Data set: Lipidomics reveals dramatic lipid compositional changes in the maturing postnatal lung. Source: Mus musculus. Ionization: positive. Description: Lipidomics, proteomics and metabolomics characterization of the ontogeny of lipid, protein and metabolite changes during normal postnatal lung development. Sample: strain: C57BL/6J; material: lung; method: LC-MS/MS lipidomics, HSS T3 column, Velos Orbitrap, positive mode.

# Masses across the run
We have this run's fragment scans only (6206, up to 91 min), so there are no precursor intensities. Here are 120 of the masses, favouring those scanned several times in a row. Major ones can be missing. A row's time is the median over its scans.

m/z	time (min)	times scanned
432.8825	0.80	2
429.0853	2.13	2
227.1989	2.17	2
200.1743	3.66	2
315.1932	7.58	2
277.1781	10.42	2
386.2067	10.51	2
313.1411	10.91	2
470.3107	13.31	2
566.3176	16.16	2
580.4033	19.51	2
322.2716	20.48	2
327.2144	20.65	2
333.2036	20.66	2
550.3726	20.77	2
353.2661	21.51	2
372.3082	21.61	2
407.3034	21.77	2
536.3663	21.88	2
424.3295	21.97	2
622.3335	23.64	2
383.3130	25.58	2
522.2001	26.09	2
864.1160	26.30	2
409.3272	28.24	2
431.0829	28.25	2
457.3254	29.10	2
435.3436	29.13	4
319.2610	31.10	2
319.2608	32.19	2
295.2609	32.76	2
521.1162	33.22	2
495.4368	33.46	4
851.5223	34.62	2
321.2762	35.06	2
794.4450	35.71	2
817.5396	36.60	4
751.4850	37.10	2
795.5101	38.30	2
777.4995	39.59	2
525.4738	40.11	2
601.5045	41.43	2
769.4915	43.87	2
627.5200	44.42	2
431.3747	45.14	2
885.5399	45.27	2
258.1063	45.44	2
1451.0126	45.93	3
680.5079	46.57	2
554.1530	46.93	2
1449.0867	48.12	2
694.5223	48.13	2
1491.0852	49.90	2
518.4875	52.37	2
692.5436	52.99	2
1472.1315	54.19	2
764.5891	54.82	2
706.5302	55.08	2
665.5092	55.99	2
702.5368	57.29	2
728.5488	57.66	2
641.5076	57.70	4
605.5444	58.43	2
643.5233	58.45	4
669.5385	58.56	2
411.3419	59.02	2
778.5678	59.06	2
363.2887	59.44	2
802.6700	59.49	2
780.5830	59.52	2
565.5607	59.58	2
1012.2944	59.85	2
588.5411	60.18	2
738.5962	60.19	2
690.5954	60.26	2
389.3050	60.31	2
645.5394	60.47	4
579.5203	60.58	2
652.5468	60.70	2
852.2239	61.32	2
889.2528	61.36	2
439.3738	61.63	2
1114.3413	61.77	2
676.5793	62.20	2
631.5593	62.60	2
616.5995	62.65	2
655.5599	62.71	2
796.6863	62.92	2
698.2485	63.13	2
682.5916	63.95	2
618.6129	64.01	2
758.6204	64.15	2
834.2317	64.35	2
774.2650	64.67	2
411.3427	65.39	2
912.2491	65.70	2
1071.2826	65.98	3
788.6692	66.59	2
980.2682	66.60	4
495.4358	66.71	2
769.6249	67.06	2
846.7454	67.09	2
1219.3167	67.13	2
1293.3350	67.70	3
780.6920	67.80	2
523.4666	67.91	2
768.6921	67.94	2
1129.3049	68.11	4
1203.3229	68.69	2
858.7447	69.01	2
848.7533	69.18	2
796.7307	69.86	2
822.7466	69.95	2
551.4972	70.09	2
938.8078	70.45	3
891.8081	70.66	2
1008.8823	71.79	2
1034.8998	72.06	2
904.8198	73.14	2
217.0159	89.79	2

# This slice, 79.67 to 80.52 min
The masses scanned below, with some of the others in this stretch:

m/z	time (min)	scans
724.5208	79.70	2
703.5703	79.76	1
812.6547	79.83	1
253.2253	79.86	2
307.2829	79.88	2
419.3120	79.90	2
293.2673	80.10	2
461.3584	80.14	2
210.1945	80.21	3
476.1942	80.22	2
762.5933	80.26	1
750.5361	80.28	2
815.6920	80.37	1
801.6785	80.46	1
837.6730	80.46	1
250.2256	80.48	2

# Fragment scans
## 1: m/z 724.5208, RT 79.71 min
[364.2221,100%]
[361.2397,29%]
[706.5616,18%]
Composition C41H75NO7P+; not identified further. Confidence 0.96. Likely class: Glycerophospholipids. This scan alone may not settle the call.
Peak assignments:
- 361.2397 C25H31NO+•
- 364.2221 C17H35NO5P+

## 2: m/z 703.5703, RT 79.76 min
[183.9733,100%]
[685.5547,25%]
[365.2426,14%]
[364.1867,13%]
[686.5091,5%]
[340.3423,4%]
Formula candidates: C39H80N2O6P+ 0.19. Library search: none.

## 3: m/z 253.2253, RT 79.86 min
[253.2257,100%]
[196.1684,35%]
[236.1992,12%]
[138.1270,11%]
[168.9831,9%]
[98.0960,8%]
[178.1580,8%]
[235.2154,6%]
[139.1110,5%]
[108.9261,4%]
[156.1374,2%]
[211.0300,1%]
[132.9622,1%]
Tentative composition C15H29N2O+. This scan alone may not settle the call. Confidence 0.87.
Peak assignments:
- 98.0960 C6H12N+
- 138.1270 C9H16N+
- 139.1110 C9H15O+
- 156.1374 C9H18NO+
- 178.1580 C12H20N+
- 196.1684 C12H22NO+
- 235.2154 C15H27N2+
- 236.1992 C15H26NO+
- 253.2257 C15H29N2O+ (precursor)

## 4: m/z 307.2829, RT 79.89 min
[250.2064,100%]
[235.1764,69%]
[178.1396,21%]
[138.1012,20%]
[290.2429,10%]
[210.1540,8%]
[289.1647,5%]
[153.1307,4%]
Composition C18H35N4+; not identified further. This scan alone may not settle the call. Much of the strong signal is not assigned to this ion.

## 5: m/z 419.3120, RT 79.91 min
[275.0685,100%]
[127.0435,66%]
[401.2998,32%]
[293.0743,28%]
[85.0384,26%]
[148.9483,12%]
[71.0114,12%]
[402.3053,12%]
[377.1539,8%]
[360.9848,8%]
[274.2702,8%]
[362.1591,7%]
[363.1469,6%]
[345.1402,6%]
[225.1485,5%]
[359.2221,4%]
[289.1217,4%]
Tentative composition C26H43O4+. Much of the strong signal is not assigned to this ion.

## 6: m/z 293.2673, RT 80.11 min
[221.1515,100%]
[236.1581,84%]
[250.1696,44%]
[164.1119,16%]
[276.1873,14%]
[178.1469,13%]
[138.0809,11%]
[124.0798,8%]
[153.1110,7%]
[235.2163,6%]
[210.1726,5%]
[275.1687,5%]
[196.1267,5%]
Composition C17H33N4+; not identified further. This scan alone may not settle the call. Much of the strong signal is not assigned to this ion.

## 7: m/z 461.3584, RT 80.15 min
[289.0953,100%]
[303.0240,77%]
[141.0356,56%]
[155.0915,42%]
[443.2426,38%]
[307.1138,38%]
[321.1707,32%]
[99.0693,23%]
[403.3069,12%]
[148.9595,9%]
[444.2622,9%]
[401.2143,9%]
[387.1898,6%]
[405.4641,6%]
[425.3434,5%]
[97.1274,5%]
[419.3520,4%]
Tentative composition C29H49O4+. This scan alone may not settle the call. Much of the strong signal is not assigned to this ion.

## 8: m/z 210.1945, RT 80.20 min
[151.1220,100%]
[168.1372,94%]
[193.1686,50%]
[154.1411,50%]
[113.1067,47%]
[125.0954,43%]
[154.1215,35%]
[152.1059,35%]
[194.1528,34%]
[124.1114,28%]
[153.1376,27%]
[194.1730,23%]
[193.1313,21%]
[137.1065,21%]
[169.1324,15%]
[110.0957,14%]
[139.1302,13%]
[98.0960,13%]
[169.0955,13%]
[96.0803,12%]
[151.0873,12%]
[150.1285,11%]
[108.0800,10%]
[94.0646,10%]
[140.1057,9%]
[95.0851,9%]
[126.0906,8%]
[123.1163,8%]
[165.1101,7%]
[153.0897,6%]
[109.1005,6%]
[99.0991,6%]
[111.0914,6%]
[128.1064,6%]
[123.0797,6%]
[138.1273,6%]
Composition C12H24N3+; not identified further. This scan alone may not settle the call.

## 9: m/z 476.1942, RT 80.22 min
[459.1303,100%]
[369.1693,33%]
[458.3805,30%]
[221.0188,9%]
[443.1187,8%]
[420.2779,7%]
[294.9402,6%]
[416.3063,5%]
Likely siloxane background ion. This scan alone may not settle the call. Confidence 0.93.

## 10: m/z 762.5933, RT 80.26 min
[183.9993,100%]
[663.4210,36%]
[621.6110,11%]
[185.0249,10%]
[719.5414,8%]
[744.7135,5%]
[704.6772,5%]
Tentative composition C42H85NO8P+. Confidence 0.55.
Peak assignments:
- 183.9993 C3H7NO6P+
- 621.6110 C41H81O3+

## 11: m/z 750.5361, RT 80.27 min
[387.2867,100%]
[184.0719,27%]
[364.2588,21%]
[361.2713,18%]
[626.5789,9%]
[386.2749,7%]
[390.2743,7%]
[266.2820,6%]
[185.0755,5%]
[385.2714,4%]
Composition C43H77NO7P+; not identified further. Confidence 1.00. Likely class: Glycerophospholipids.
Peak assignments:
- 184.0719 C5H15NO4P+
- 266.2820 C18H36N+
- 361.2713 C23H37O3+
- 364.2588 C18H39NO4P+
- 385.2714 C25H37O3+
- 387.2867 C25H39O3+
- 390.2743 C20H41NO4P+

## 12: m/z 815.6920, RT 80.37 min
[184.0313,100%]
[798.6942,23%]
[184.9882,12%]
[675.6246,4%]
Tentative composition C47H96N2O6P+.

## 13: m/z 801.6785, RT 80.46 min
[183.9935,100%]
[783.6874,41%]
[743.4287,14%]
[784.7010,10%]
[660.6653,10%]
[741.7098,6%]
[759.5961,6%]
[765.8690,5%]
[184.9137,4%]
Tentative composition C46H94N2O6P+.

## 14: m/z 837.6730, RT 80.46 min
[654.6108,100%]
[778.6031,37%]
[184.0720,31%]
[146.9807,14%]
Probably SM 42:1;O2, C47H95N2O6P, as [M+Na]+. Confidence 0.81.
Peak assignments:
- 146.9807 C2H5NaO4P+
- 778.6031 C44H86NNaO6P+

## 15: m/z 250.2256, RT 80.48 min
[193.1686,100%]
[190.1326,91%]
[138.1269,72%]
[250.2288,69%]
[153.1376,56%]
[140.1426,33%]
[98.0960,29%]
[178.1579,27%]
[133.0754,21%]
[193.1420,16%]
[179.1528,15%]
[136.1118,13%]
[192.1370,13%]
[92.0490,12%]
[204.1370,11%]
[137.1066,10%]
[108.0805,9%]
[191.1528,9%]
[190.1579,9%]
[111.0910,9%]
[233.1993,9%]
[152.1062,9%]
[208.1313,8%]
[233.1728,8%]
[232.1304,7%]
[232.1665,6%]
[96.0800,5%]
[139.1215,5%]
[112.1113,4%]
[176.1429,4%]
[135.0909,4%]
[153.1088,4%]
Low-mass fragments fit 153.1376 C9H17N2+, 140.1426 C9H18N+, 138.1269 C9H16N+, 137.1066 C8H13N2+, 136.1118 C9H14N+, 111.0910 C6H11N2+, 108.0805 C7H10N+, 98.0960 C6H12N+, 92.0490 C6H6N+. Formula: undetermined. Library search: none.

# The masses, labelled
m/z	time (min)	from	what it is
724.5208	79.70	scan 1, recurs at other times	probably C41H75NO7P+ (perhaps background, or a peak's tail)
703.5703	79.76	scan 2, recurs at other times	unknown (perhaps background, or a peak's tail)
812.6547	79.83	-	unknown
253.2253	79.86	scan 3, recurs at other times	tentatively C15H29N2O+ (perhaps background, or a peak's tail)
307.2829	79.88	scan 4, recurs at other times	probably C18H35N4+ (the spectrum may be mixed) (perhaps background, or a peak's tail)
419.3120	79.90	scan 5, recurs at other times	tentatively C26H43O4+ (the spectrum may be mixed) (perhaps background, or a peak's tail)
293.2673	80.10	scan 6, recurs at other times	probably C17H33N4+ (the spectrum may be mixed) (perhaps background, or a peak's tail)
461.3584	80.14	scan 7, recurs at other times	tentatively C29H49O4+ (the spectrum may be mixed) (perhaps background, or a peak's tail)
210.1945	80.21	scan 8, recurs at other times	probably C12H24N3+ (perhaps background, or a peak's tail)
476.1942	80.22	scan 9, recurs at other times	probably a siloxane background ion (perhaps background, or a peak's tail)
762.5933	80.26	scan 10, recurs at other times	tentatively C42H85NO8P+ (perhaps background, or a peak's tail)
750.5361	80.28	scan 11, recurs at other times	C43H77NO7P+ (perhaps background, or a peak's tail)
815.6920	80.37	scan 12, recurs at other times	tentatively C47H96N2O6P+ (perhaps background, or a peak's tail)
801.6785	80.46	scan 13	tentatively C46H94N2O6P+
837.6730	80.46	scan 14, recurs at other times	likely SM 42:1;O2, C47H95N2O6P [M+Na]+ (perhaps background, or a peak's tail)
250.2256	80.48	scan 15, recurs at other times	unknown (perhaps background, or a peak's tail)